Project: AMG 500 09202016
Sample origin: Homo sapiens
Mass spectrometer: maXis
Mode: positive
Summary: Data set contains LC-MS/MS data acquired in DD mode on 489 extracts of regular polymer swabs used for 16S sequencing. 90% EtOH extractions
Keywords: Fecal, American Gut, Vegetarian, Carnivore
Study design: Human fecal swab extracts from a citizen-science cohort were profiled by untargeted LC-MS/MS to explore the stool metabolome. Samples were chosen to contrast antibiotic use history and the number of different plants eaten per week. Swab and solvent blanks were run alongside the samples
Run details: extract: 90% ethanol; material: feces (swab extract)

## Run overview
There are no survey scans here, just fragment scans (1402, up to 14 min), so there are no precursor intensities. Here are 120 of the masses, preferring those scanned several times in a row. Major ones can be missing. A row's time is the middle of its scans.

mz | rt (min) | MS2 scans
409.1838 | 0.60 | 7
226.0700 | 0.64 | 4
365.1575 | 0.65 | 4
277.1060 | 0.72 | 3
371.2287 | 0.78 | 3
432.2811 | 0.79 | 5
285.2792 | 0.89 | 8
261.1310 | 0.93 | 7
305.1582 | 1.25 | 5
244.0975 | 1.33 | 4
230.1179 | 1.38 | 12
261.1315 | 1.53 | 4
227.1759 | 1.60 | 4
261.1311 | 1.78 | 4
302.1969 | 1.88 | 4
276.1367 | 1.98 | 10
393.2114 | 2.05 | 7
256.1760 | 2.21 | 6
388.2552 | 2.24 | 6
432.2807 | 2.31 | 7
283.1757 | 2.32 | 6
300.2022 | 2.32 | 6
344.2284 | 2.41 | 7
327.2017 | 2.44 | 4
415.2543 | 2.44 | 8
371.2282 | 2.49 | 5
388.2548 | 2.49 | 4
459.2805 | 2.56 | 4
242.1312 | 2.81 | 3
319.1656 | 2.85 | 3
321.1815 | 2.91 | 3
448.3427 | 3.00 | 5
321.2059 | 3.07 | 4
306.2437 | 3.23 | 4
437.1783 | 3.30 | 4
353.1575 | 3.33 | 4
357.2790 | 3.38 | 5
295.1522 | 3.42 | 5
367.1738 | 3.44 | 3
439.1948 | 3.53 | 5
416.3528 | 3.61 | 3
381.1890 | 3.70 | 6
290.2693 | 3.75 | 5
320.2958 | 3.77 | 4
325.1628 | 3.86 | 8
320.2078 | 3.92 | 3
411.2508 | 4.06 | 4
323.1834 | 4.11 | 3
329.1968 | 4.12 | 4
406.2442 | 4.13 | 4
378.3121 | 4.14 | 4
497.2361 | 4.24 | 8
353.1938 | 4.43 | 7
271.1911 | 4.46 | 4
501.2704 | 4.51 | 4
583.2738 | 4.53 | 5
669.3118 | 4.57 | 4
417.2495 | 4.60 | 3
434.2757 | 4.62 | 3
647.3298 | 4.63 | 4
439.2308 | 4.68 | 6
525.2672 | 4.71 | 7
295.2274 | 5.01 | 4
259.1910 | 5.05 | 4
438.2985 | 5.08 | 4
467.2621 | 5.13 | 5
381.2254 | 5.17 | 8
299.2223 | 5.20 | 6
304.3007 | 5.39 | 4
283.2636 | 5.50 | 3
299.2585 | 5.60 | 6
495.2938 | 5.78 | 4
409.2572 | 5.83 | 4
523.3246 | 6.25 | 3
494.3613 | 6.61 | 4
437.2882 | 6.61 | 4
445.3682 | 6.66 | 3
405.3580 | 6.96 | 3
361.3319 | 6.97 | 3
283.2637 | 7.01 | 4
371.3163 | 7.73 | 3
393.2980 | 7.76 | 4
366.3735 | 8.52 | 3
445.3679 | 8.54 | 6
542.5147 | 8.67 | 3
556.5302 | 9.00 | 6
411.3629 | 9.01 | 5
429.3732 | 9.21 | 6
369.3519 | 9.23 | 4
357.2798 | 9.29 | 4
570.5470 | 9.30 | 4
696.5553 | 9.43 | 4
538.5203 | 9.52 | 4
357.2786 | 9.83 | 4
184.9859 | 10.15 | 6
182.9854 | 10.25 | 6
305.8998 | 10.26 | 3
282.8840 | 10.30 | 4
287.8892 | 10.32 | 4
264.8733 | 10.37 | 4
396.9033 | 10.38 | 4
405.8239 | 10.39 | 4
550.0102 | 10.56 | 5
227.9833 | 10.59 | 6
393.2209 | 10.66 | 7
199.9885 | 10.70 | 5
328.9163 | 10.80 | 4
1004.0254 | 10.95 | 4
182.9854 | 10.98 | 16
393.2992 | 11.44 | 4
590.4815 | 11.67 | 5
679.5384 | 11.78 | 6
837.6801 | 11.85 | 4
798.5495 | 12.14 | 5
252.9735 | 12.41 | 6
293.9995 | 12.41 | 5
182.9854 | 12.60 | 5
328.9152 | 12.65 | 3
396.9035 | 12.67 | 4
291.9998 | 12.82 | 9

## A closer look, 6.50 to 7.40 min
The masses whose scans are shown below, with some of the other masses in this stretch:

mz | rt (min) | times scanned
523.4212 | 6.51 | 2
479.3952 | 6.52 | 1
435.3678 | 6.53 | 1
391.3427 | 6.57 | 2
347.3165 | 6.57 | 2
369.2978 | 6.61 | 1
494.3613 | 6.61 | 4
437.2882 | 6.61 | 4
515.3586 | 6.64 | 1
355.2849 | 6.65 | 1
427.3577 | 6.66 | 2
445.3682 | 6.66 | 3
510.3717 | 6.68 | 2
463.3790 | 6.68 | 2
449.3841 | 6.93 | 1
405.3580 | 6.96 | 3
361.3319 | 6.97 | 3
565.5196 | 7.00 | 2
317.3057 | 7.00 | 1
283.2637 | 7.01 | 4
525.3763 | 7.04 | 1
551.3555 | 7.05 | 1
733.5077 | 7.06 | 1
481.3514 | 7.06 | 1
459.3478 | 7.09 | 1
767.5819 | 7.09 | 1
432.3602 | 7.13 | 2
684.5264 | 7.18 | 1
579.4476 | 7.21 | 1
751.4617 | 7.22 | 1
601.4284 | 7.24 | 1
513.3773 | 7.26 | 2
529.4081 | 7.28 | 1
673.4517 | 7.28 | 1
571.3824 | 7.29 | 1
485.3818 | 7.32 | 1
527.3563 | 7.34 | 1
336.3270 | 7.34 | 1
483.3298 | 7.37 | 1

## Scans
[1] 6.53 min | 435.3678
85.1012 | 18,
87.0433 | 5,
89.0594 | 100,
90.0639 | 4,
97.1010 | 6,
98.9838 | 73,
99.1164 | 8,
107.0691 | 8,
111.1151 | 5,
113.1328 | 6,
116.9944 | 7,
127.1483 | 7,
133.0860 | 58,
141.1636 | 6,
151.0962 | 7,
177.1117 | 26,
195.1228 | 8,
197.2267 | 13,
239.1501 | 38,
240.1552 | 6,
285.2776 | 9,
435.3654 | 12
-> Tentatively CCCCCCCCCCCCCCOCCOCCOCCOCCOCCO or a related isomer (C24H50O6, [M+H]+). (p = 0.52). Class: Organooxygen compounds.
Candidates for C24H50O6 [M+H]+, with the chance of each:
CCCCCCCCCCCCCCOCCOCCOCCOCCOCCO: 0.29
none of these: 0.71
Peak assignments:
85.1012 = C6H13+
87.0433 = C4H7O2+
97.1010 = C7H13+
99.1164 = C7H15+
113.1328 = C8H17+
127.1483 = C9H19+
141.1636 = C10H21+
151.0962 = C6H15O4+
195.1228 = C8H19O5+
197.2267 = C14H29+
435.3654 = C24H51O6+ precursor

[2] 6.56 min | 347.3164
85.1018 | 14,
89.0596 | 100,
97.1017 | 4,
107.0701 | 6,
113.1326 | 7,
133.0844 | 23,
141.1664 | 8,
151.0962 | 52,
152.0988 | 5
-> Likely 2-[2-(2-tetradecoxyethoxy)ethoxy]ethanol, CCCCCCCCCCCCCCOCCOCCOCCO or a close isomer (C20H42O4, [M+H]+). (p = 0.71). Class: Organooxygen compounds.
Peak assignments:
85.1018 = C6H13+
97.1017 = C7H13+
107.0701 = C4H11O3+
113.1326 = C8H17+
151.0962 = C6H15O4+

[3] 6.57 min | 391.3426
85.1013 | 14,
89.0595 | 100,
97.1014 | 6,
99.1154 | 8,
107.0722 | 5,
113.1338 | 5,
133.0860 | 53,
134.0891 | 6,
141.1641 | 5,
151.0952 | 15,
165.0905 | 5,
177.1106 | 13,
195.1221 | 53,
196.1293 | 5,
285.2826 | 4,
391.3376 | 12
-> Tentatively 2-[2-[2-(2-tetradecoxyethoxy)ethoxy]ethoxy]ethanol, CCCCCCCCCCCCCCOCCOCCOCCOCCO or a related isomer (C22H46O5, [M+H]+). (p = 0.69). Class: Organooxygen compounds.
Peak assignments:
85.1013 = C6H13+
97.1014 = C7H13+
141.1641 = C10H21+
195.1221 = C8H19O5+

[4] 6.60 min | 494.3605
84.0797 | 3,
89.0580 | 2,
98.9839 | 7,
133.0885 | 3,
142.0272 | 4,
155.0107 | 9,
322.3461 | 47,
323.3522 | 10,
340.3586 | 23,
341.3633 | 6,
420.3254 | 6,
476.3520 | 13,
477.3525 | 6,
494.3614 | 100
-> Lipid LPE O-20:1 (C25H52NO6P, [M+H]+); chains and positions are not fixed. (p = 0.94).
Peak assignments:
98.9839 = H4O4P+
142.0272 = C2H9NO4P+
155.0107 = C3H8O5P+
322.3461 = C22H44N+
340.3586 = C22H46NO+
494.3614 = C25H53NO6P+ precursor

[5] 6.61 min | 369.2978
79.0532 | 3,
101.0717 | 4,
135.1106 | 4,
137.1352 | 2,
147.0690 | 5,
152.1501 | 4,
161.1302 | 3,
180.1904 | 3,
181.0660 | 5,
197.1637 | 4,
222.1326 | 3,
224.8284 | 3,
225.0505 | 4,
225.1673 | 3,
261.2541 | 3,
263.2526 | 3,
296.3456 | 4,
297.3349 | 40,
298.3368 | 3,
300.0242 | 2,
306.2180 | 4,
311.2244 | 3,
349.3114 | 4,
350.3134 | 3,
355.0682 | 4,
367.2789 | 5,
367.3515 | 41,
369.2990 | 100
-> Comes out with scan 2, and the two masses fit one molecule, C20H42O4, as [M+H]+ there and [M+Na]+ here. That would make the ion C20H42NaO4+.

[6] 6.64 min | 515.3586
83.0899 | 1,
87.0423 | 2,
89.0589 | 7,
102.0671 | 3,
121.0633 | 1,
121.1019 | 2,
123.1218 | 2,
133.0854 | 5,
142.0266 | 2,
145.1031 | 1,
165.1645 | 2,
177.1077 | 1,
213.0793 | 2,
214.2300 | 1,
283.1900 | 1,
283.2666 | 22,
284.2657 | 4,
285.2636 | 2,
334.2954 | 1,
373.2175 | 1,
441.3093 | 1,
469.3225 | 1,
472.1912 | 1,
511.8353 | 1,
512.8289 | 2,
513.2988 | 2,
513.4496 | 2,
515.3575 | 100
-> C28H51O8+; most likely C28H50O8 as [M+H]+. No structure assigned.

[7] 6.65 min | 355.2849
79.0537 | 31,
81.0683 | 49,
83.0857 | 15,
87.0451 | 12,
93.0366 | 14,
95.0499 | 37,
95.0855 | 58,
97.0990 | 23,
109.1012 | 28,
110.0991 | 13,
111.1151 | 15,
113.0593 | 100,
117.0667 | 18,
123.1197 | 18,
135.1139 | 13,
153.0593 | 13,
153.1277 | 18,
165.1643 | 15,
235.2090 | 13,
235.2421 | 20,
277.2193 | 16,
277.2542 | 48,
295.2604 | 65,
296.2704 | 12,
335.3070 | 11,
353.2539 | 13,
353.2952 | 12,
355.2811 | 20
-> The ion is C21H39O4+.

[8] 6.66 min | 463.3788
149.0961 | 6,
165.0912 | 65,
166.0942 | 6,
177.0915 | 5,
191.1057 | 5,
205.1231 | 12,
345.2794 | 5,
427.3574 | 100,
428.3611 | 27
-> Tentatively Cc1c(C)c2c(c(C)c1O)CCC(C)(CCCC(C)CCCC(C)(O)CCCC(C)(C)O)O2 or a related isomer (C29H50O4, [M+H]+). (p = 0.51).
Candidates for C29H50O4 [M+H]+, with the chance of each:
Cc1c(C)c2c(c(C)c1O)CCC(C)(CCCC(C)CCCC(C)(O)CCCC(C)(C)O)O2: 0.37
CC1=C(C)C(=O)C(CCC(C)(O)CCCC(C)CCCC(C)CCCC(C)(C)O)=C(C)C1=O: 0.10
Cc1c(C)c2c(c(C)c1O)CCC(C)(CCCC(C)CC(O)CC(C)CCCC(C)(C)O)O2: 0.09
Cc1c(C)c2c(c(C)c1O)CC(O)C(C)(CCCC(C)CCCC(C)CCCC(C)CO)O2 (in silico): 0.04
none of these: 0.40
Peak assignments:
149.0961 = C10H13O+
165.0912 = C10H13O2+
177.0915 = C11H13O2+
191.1057 = C12H15O2+
205.1231 = C13H17O2+
345.2794 = C23H37O2+
427.3574 = C29H47O2+ loss of 2 H2O

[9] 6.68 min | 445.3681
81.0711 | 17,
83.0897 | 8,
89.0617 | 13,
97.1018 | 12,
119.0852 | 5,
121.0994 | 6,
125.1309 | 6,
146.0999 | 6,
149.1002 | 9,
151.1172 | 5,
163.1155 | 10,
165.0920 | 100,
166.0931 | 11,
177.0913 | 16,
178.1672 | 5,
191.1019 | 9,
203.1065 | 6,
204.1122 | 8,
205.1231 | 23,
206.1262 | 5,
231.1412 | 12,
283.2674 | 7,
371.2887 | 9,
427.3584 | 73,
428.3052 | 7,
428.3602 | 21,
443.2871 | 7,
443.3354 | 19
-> C29H49O3+; most likely C29H48O3 as [M+H]+. No structure assigned. This scan alone may not settle the call. (p = 0.78).
Candidates for C29H48O3 [M+H]+, with the chance of each:
Cc1c(C)c2c(c(C)c1O)CCC(C)(C(=O)CCC(C)CCCC(C)CCCC(C)C)O2 (in silico): 0.05
Cc1c(C)c2c(c(C)c1O)CC(=O)C(C)(CCCC(C)CCCC(C)CCCC(C)C)O2: 0.05
none of these: 0.90
Peak assignments:
97.1018 = C7H13+
119.0852 = C9H11+
165.0920 = C10H13O2+
177.0913 = C11H13O2+
203.1065 = C13H15O2+
205.1231 = C13H17O2+
427.3584 = C29H47O2+ loss of H2O

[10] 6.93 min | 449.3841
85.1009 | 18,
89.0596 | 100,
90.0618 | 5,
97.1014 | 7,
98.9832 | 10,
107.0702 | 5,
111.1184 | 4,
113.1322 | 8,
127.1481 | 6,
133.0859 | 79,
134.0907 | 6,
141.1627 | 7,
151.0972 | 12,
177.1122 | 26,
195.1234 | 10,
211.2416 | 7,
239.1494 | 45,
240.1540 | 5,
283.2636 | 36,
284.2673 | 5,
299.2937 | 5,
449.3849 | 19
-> Tentatively CCCCCCCCCCCCCCCOCCOCCOCCOCCOCCO or a related isomer (C25H52O6, [M+H]+). (p = 0.52). Class: Organooxygen compounds.
Candidates for C25H52O6 [M+H]+, with the chance of each:
CCCCCCCCCCCCCCCOCCOCCOCCOCCOCCO: 0.23
none of these: 0.77
Peak assignments:
85.1009 = C6H13+
97.1014 = C7H13+
107.0702 = C4H11O3+
113.1322 = C8H17+
127.1481 = C9H19+
151.0972 = C6H15O4+
195.1234 = C8H19O5+
211.2416 = C15H31+
239.1494 = C10H23O6+
299.2937 = C19H39O2+
449.3849 = C25H53O6+ precursor

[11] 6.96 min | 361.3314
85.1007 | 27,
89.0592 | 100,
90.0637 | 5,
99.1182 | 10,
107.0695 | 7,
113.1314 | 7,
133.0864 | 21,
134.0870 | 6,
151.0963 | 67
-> Likely 2-[2-(2-pentadecoxyethoxy)ethoxy]ethanol, CCCCCCCCCCCCCCCOCCOCCOCCO or a close isomer (C21H44O4, [M+H]+). (p = 0.72). Class: Organooxygen compounds.
Peak assignments:
85.1007 = C6H13+
107.0695 = C4H11O3+
151.0963 = C6H15O4+

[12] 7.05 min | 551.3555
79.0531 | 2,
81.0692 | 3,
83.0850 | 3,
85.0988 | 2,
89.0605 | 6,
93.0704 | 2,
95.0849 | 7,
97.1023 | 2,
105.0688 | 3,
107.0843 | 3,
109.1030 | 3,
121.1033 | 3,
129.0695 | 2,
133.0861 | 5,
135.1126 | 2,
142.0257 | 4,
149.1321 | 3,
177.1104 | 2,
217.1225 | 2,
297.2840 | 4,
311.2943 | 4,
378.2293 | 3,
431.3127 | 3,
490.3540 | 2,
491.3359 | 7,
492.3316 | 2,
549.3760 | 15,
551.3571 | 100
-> Fragments with one fitting formula: 149.1321 C11H17+, 135.1126 C5H15N2O2+, 133.0861 C6H13O3+, 129.0695 C10H9+, 95.0849 C7H11+, 93.0704 C7H9+, 83.0850 C6H11+. Possible markers: 133.0861 (polyethylene glycol unit).

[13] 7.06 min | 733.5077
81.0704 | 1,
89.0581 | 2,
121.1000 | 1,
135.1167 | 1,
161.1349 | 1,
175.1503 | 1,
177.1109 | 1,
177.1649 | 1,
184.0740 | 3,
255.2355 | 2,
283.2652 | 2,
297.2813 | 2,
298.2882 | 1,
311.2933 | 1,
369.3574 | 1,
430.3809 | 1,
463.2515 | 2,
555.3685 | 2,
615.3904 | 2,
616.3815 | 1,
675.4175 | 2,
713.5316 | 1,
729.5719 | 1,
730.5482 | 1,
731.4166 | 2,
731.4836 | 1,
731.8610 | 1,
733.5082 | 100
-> Fragments with one fitting formula: 135.1167 C10H15+, 81.0704 C6H9+.

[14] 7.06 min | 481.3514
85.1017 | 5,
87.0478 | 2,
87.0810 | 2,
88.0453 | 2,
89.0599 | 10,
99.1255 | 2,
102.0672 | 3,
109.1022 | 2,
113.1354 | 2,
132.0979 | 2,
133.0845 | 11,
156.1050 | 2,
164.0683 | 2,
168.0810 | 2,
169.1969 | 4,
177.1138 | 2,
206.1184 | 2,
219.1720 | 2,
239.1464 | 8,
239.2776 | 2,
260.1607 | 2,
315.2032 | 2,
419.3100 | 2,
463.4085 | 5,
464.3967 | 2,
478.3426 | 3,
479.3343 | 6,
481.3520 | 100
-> Fragments with one fitting formula: 89.0599 C4H9O2+, 87.0810 C5H11O+, 85.1017 C6H13+. Possible markers: 89.0599 (polyethylene glycol unit).

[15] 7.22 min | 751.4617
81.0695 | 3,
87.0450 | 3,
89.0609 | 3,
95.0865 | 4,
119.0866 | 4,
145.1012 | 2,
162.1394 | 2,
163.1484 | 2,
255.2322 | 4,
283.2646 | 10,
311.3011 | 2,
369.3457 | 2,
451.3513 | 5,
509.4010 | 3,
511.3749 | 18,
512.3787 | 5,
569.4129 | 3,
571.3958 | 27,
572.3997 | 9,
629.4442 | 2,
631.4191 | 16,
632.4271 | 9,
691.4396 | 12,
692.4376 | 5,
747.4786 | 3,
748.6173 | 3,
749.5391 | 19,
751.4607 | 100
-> Losses from the precursor: C2H4O2 to 691.4396, C6H12O6 to 571.3958. Fragments with one fitting formula: 163.1484 C12H19+, 145.1012 C11H13+, 81.0695 C6H9+.

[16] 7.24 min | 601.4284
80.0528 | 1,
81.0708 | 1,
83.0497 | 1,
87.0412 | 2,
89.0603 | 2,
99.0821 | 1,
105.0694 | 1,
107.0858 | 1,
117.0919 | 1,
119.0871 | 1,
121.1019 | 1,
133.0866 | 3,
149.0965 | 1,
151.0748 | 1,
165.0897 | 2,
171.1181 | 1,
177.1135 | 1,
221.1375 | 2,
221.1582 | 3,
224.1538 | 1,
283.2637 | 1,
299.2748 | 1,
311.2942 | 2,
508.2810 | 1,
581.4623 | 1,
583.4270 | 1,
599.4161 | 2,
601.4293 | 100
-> Fragments with one fitting formula: 149.0965 C10H13O+, 107.0858 C8H11+, 105.0694 C8H9+, 89.0603 C4H9O2+, 83.0497 C5H7O+. Possible markers: 89.0603 (polyethylene glycol unit).

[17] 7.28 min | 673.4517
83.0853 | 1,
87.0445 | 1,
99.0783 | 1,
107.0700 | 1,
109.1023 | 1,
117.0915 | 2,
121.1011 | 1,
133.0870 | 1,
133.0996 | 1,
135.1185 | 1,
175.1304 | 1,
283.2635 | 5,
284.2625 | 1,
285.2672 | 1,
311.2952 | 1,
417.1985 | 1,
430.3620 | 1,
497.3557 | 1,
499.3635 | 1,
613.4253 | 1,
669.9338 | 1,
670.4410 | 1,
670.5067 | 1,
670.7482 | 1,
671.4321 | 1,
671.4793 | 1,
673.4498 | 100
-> Fragments with one fitting formula: 121.1011 C9H13+, 117.0915 C6H13O2+, 107.0700 C4H11O3+, 87.0445 C4H7O2+, 83.0853 C6H11+.

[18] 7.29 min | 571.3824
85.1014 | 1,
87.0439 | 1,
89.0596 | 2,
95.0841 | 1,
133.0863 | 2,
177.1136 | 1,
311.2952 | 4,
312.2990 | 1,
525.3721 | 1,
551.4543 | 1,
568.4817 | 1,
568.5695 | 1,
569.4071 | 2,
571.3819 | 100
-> Tentative composition C29H56NaO9+. Another ion of the same compound would help confirm this. (p = 0.68).
Peak assignments:
85.1014 = C6H13+
87.0439 = C4H7O2+
89.0596 = C4H9O2+
133.0863 = C6H13O3+
311.2952 = C20H39O2+
571.3819 = C29H56NaO9+ precursor

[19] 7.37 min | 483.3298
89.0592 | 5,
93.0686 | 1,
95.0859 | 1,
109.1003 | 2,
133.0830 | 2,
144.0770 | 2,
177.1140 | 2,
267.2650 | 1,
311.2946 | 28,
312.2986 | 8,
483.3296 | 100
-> Formula candidates: C23H43N6O5+, score 0.09. Fragments with one fitting formula: 144.0770 C5H10N3O2+, 89.0592 C4H9O2+. Possible markers: 89.0592 (polyethylene glycol unit).

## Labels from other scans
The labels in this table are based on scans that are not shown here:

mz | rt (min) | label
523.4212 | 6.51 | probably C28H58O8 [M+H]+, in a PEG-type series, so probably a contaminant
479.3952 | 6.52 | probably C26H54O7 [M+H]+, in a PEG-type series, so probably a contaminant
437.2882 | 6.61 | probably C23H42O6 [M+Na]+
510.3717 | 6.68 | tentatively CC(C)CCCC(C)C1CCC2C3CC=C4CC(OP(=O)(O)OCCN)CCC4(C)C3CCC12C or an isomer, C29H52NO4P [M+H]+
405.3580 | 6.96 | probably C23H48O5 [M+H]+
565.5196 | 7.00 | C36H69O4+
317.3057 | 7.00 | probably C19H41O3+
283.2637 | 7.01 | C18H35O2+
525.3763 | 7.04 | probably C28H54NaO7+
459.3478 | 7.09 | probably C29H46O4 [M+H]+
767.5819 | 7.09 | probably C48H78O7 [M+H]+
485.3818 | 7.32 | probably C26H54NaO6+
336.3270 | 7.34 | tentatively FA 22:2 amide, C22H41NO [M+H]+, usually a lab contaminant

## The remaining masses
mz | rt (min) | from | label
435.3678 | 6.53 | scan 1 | tentatively CCCCCCCCCCCCCCOCCOCCOCCOCCOCCO or an isomer, C24H50O6 [M+H]+, usually a lab contaminant
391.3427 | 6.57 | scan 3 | tentatively 2-[2-[2-(2-tetradecoxyethoxy)ethoxy]ethoxy]ethanol or an isomer, C22H46O5 [M+H]+, usually a lab contaminant
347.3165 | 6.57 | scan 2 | likely 2-[2-(2-tetradecoxyethoxy)ethoxy]ethanol or an isomer, C20H42O4 [M+H]+, usually a lab contaminant
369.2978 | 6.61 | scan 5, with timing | probably [M+Na]+ of the molecule that gives 347.3165 (likely 2-[2-(2-tetradecoxyethoxy)ethoxy]ethanol or an isomer), usually a lab contaminant
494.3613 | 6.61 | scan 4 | LPE O-20:1, C25H52NO6P [M+H]+
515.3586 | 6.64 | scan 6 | probably C28H50O8 [M+H]+
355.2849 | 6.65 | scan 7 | probably C21H39O4+
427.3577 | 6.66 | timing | probably [M+H-2H2O]+ of the molecule that gives 463.3790 (C29H50O4)
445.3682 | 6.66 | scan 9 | probably C29H48O3 [M+H]+
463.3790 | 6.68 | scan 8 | tentatively Cc1c(C)c2c(c(C)c1O)CCC(C)(CCCC(C)CCCC(C)(O)CCCC(C)(C)O)O2 or an isomer, C29H50O4 [M+H]+
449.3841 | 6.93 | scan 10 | tentatively CCCCCCCCCCCCCCCOCCOCCOCCOCCOCCO or an isomer, C25H52O6 [M+H]+, usually a lab contaminant
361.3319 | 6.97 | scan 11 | likely 2-[2-(2-pentadecoxyethoxy)ethoxy]ethanol or an isomer, C21H44O4 [M+H]+, usually a lab contaminant
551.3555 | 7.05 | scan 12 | unknown
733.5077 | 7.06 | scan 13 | unknown
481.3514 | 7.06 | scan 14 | unknown
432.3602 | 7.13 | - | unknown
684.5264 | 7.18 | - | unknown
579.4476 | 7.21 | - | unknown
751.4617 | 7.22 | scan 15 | unknown
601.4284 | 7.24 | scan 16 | unknown
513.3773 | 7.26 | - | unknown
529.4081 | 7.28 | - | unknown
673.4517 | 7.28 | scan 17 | unknown
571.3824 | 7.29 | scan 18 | tentatively C29H56NaO9+
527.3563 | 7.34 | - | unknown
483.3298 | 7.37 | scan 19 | unknown

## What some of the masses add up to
- At 6.57 min, 2 masses probably come from one molecule, likely 2-[2-(2-tetradecoxyethoxy)ethoxy]ethanol or an isomer (C20H42O4), usually a lab contaminant: 347.3165 [M+H]+ and 369.2978 [M+Na]+.
- At 6.68 min, 2 masses probably come from one molecule, tentatively Cc1c(C)c2c(c(C)c1O)CCC(C)(CCCC(C)CCCC(C)(O)CCCC(C)(C)O)O2 or an isomer (C29H50O4): 463.3790 [M+H]+ and 427.3577 [M+H-2H2O]+.